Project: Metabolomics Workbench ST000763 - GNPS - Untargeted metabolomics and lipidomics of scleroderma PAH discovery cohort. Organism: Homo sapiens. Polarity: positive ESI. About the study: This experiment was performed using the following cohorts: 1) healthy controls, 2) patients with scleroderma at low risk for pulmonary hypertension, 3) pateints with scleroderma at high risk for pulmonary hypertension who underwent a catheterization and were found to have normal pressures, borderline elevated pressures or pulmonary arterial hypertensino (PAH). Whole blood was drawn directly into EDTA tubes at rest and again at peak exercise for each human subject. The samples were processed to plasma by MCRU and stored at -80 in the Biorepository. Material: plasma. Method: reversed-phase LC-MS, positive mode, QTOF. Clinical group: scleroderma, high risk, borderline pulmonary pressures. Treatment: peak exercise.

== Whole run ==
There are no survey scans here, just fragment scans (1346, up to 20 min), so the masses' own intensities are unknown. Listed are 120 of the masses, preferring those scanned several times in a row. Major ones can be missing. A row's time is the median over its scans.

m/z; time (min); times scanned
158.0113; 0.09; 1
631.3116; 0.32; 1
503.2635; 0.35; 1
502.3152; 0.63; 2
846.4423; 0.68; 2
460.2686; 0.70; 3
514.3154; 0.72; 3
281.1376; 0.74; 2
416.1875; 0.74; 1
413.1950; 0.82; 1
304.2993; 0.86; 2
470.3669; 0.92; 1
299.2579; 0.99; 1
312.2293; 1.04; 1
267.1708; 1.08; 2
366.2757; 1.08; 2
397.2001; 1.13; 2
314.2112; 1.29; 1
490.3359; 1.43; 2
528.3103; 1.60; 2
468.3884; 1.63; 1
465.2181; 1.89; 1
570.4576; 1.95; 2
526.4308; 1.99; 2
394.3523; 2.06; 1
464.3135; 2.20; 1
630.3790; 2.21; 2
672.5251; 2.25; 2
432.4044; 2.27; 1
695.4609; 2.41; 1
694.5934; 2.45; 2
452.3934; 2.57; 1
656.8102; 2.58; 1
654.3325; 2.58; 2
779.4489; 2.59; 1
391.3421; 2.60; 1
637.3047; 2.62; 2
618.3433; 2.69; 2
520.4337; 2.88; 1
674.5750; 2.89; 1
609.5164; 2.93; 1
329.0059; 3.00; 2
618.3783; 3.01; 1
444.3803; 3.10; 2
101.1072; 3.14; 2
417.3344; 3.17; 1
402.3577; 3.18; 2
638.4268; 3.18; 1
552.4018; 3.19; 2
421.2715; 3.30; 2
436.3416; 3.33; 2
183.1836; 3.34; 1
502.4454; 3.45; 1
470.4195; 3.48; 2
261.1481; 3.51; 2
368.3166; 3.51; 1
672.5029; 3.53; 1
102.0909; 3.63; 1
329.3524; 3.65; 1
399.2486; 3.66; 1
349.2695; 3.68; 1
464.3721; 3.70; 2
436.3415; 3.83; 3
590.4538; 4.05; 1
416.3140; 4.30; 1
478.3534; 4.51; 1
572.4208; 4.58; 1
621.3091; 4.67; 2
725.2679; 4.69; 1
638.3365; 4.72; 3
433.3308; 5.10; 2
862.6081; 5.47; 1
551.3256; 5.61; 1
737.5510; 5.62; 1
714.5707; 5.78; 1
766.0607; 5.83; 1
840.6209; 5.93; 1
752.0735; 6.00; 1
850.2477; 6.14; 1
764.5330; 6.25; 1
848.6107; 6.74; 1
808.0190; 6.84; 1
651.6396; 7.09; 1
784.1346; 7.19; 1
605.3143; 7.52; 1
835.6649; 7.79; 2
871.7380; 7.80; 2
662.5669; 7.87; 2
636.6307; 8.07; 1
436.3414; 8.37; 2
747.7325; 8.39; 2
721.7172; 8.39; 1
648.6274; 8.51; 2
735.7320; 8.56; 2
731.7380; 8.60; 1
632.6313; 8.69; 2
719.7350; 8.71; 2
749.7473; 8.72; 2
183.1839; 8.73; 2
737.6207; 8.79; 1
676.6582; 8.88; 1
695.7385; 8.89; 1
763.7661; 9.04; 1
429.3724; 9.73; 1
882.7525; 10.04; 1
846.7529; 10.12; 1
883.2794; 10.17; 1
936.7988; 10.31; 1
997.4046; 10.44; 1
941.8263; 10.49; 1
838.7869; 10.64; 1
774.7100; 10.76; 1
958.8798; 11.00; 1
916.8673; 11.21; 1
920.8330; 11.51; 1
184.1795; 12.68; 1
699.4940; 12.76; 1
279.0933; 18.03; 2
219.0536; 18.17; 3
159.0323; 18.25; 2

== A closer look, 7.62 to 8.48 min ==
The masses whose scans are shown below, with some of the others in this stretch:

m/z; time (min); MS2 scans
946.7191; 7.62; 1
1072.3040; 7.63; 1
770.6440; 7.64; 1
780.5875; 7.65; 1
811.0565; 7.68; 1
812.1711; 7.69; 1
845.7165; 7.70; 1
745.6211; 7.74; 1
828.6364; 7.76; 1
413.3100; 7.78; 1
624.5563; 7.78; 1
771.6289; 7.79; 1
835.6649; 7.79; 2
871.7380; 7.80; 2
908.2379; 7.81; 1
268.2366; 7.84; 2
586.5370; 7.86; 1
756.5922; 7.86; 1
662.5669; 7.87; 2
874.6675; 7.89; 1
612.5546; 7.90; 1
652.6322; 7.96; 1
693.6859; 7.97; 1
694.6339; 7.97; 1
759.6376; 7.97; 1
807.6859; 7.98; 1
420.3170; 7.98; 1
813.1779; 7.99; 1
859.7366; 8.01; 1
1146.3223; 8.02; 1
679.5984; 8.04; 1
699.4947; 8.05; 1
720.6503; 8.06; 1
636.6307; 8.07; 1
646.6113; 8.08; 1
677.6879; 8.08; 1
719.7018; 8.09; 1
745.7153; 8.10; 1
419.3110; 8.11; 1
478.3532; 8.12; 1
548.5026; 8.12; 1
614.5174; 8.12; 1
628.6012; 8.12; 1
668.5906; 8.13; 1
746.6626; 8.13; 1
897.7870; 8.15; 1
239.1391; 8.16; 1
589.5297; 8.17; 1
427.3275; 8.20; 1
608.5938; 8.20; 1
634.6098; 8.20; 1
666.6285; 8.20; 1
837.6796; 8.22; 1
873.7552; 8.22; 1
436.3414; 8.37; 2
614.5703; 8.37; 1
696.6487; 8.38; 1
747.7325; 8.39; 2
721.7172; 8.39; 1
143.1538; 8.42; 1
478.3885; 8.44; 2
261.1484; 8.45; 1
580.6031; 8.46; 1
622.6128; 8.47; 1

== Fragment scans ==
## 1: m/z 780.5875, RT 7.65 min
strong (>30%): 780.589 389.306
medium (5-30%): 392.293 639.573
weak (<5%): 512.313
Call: A weak lead: PE O-40:5, C45H82NO7P, [M+H]+.
Fragment ions: 389.306 C25H41O3+; 392.293 C20H43NO4P+; 512.313 C27H47NO6P+; 639.573 C43H75O3+; 780.589 C45H83NO7P+ precursor

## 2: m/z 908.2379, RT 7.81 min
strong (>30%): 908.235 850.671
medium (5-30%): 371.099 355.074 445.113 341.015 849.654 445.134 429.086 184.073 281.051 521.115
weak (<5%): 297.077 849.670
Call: Likely siloxane background ion. This scan alone may not settle the call.

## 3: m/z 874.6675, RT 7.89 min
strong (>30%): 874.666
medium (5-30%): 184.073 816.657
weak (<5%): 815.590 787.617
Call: Best ion formula, uncertain: C52H93NO7P+.
Fragment ions: 184.073 C5H15NO4P+; 874.666 C52H93NO7P+ precursor

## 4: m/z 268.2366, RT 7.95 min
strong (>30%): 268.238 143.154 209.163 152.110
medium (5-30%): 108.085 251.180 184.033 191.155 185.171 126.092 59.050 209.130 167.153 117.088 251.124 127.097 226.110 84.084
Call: Losses from the precursor: C3H9N to 209.163. Fragments with one fitting formula: 143.154 C8H19N2+.

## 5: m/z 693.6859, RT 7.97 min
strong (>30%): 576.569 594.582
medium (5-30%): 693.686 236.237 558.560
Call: Ranked ion formulas (unconfirmed): C44H89N2O3+ 0.67. If right, neutral C44H88N2O3, [M+H]+. Assuming C44H89N2O3+: assigned product ions: 594.582 C38H76NO3+, 576.569 C38H74NO2+, 236.237 C16H30N+.

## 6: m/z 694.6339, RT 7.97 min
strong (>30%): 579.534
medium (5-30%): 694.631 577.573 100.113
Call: Best ion formula, uncertain: C43H84NO5+.
Fragment ions: 100.113 C6H14N+; 577.573 C42H73+; 579.534 C37H71O4+; 694.631 C43H84NO5+ precursor

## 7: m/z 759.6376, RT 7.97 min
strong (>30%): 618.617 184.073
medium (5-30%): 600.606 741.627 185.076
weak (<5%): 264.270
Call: Best ion formula, uncertain: C43H88N2O6P+.
Fragment ions: 184.073 C5H15NO4P+; 264.270 C18H34N+; 600.606 C41H78NO+; 618.617 C41H80NO2+; 741.627 C43H86N2O5P+ (loss of H2O)

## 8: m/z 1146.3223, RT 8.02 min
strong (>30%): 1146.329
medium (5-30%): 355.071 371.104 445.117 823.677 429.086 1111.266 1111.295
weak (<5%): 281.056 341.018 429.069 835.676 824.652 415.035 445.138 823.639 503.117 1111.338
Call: Likely siloxane background ion. This scan alone may not settle the call.

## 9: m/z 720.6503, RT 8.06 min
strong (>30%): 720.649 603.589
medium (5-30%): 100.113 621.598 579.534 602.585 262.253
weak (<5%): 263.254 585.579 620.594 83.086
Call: Best ion formula, uncertain: C45H86NO5+.
Possible structures for C45H85NO5 [M+H]+ (probability): CCCCCCCCC=CCCCCCCCC(=O)OCC(COCCN(CC)CC)OC(=O)CCCCCCCC=CCCCCCCCC, p=0.25; something else, p=0.75
Fragment ions: 83.086 C6H11+; 100.113 C6H14N+; 262.253 C18H32N+; 579.534 C37H71O4+; 602.585 C40H76NO2+; 603.589 C44H75+; 621.598 C44H77O+; 720.649 C45H86NO5+ precursor

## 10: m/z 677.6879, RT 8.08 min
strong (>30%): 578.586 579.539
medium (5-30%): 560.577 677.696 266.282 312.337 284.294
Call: Likely inorganic or metal-containing ion.

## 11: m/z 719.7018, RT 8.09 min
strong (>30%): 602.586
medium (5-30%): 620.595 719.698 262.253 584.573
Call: Ranked ion formulas (unconfirmed): C46H91N2O3+ 0.71. If right, neutral C46H90N2O3, [M+H]+. Assuming C46H91N2O3+: assigned product ions: 620.595 C40H78NO3+, 602.586 C40H76NO2+, 262.253 C18H32N+.

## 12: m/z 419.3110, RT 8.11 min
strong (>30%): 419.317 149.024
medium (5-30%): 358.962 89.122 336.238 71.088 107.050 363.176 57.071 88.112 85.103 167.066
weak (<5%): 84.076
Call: Fragments with one fitting formula: 107.050 C7H7O+, 88.112 C5H14N+.

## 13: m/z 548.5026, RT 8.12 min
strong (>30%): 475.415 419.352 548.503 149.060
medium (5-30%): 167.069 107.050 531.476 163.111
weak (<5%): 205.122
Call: Likely Irganox 1076, CCCCCCCCCCCCCCCCCCOC(=O)CCc1cc(C(C)(C)C)c(O)c(C(C)(C)C)c1 or a close isomer (C35H62O3, [M+NH4]+). Likely class: Fatty Acyls.
Possible structures for C35H62O3 [M+NH4]+ (probability): Irganox 1076, CCCCCCCCCCCCCCCCCCOC(=O)CCc1cc(C(C)(C)C)c(O)c(C(C)(C)C)c1, p=0.39; octadecyl 3-(2,3-ditert-butyl-4-hydroxyphenyl)propanoate, CCCCCCCCCCCCCCCCCCOC(=O)CCc1ccc(O)c(C(C)(C)C)c1C(C)(C)C, p=0.03; something else, p=0.58
Fragment ions: 107.050 C7H7O+; 149.060 C9H9O2+; 163.111 C11H15O+; 167.069 C9H11O3+; 205.122 C13H17O2+; 419.352 C27H47O3+; 475.415 C31H55O3+ (loss of C4H11N); 531.476 C35H63O3+ (loss of NH3); 548.503 C35H66NO3+ precursor

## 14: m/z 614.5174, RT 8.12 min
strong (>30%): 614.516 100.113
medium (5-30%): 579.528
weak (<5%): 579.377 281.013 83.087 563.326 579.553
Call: Fragments with one fitting formula: 100.113 C6H14N+, 83.087 C6H11+.

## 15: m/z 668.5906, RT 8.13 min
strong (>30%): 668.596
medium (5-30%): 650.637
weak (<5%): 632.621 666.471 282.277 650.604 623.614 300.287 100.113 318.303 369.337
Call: Best ion formula, uncertain: C42H79NNaO3+. Another ion of the same compound would help confirm this.

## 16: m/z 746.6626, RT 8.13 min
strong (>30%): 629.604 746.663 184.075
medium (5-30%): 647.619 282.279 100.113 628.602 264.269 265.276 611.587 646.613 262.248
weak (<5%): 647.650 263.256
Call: Fragments with one fitting formula: 100.113 C6H14N+. Ranked ion formulas (unconfirmed): C47H88NO5+ 0.48.

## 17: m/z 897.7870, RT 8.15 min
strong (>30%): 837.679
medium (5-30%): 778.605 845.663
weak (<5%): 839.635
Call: Best ion formula, uncertain: C53H105N2O8+. This scan alone may not settle the call. Much of the strong signal is not assigned to this ion.

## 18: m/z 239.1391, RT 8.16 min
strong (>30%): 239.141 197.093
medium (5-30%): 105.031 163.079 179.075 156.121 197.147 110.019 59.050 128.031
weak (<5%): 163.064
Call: Losses from the precursor: C3H6 to 197.093. Fragments with one fitting formula: 59.050 C3H7O+.

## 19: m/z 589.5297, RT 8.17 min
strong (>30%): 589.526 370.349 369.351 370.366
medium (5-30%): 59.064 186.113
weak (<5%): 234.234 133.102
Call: Ranked ion formulas (unconfirmed): C37H69N2O3+ 0.54. If right, neutral C37H68N2O3, [M+H]+. Assuming C37H69N2O3+: fragment formulas: 370.366 C23H48NO2+, 370.349 C26H44N+, 369.351 C27H45+, 186.113 C9H16NO3+, 133.102 C10H13+.

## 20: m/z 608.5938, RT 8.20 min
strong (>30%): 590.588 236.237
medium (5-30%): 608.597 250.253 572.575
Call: A weak lead: Cer 39:1;O2, C39H77NO3, [M+H]+.
Fragment ions: 236.237 C16H30N+; 250.253 C17H32N+; 572.575 C39H74NO+ (loss of 2 H2O); 590.588 C39H76NO2+ (loss of H2O); 608.597 C39H78NO3+ precursor

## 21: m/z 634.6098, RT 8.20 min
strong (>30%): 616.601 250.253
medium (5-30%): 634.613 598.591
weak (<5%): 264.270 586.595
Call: C41H80NO3+; most likely C41H79NO3 as [M+H]+. No structure assigned. Likely class: Sphingolipids.
Fragment ions: 250.253 C17H32N+; 264.270 C18H34N+; 586.595 C40H76NO+ (loss of CH4O2); 598.591 C41H76NO+ (loss of 2 H2O); 616.601 C41H78NO2+ (loss of H2O); 634.613 C41H80NO3+ precursor

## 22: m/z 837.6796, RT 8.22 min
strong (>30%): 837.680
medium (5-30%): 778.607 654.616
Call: Probably SM 42:1;O2, C47H95N2O6P, as [M+Na]+.
Fragment ions: 778.607 C44H86NNaO6P+ (loss of C3H9N); 837.680 C47H95N2NaO6P+ precursor

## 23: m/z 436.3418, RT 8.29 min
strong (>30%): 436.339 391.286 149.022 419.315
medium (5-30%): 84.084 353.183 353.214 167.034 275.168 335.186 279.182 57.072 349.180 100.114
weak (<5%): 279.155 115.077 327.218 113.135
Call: Losses from the precursor: NH3 to 419.315, C2H7N to 391.286.

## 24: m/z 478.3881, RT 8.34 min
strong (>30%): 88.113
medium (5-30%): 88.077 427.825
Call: Best ion formula, uncertain: C29H52NO4+. Likely class: Steroids and steroid derivatives. This scan alone may not settle the call.
Fragment ions: 88.077 C4H10NO+; 88.113 C5H14N+

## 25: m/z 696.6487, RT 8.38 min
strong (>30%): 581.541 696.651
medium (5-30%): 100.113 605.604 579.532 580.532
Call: Fragments with one fitting formula: 100.113 C6H14N+. Ranked ion formulas (unconfirmed): C43H86NO5+ 0.69.

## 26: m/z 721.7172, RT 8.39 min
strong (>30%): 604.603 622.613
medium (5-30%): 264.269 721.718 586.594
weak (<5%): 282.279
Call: Ranked ion formulas (unconfirmed): C46H93N2O3+ 0.36.

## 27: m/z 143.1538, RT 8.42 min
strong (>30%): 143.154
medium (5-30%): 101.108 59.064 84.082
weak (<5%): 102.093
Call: C8H19N2+; most likely C8H18N2 as [M+H]+. No structure assigned. Likely class: Organonitrogen compounds.
Possible structures for C8H18N2 [M+H]+ (probability): N,N'-di(propan-2-yl)ethene-1,2-diamine, CC(C)NC=CNC(C)C, p=0.06; N,N'-di(propan-2-yl)ethanimidamide, CC(=NC(C)C)NC(C)C, p=0.06; something else, p=0.88
Fragment ions: 84.082 C5H10N+ (loss of C3H9N); 101.108 C5H13N2+ (loss of C3H6); 143.154 C8H19N2+ precursor

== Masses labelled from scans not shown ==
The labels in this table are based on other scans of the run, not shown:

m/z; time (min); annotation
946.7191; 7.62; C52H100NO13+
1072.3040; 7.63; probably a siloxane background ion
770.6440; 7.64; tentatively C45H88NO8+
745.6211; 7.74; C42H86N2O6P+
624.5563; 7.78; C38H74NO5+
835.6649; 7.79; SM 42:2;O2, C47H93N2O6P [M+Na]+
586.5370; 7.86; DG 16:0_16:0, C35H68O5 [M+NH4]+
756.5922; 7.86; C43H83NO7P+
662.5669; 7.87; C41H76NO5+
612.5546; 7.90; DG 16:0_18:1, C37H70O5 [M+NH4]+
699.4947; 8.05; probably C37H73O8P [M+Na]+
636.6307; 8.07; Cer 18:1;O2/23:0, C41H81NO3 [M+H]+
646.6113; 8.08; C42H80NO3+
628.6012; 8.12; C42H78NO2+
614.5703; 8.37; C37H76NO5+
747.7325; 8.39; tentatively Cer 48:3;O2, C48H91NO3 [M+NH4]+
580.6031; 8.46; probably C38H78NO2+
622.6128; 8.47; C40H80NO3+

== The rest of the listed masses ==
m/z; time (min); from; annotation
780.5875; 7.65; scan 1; tentatively PE O-40:5, C45H82NO7P [M+H]+
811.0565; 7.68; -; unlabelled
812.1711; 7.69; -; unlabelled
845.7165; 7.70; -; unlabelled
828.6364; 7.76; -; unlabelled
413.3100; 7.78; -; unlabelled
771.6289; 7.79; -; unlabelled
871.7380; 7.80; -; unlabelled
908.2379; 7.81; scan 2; probably a siloxane background ion
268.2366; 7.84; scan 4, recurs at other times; unlabelled (perhaps background, or a peak's tail)
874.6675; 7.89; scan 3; tentatively C52H93NO7P+
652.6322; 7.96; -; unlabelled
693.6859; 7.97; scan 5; unlabelled
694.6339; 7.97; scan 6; tentatively C43H84NO5+
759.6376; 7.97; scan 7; tentatively C43H88N2O6P+
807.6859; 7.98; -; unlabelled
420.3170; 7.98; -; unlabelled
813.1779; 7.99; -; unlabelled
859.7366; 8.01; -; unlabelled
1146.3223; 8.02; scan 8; probably a siloxane background ion
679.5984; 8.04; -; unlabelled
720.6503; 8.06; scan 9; tentatively C45H86NO5+
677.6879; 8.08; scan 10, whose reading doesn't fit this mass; unlabelled
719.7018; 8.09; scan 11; unlabelled
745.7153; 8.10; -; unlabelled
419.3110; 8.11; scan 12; unlabelled
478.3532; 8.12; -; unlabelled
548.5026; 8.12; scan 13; likely Irganox 1076 or an isomer, C35H62O3 [M+NH4]+, usually a lab contaminant
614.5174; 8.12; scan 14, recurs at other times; unlabelled (perhaps background, or a peak's tail)
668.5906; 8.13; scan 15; tentatively C42H79NNaO3+
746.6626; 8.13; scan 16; unlabelled
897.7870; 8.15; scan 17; tentatively C53H105N2O8+ (the spectrum may be mixed)
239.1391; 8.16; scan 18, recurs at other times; unlabelled (perhaps background, or a peak's tail)
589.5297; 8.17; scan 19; unlabelled
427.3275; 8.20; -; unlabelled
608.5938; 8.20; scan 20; tentatively Cer 39:1;O2, C39H77NO3 [M+H]+
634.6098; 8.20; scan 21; probably C41H79NO3 [M+H]+
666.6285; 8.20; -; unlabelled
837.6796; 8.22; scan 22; likely SM 42:1;O2, C47H95N2O6P [M+Na]+
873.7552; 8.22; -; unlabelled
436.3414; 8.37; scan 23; unlabelled
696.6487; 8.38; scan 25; unlabelled
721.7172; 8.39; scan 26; unlabelled
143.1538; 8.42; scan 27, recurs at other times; probably C8H18N2 [M+H]+ (perhaps background, or a peak's tail)
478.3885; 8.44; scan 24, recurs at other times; tentatively C29H52NO4+ (perhaps background, or a peak's tail)
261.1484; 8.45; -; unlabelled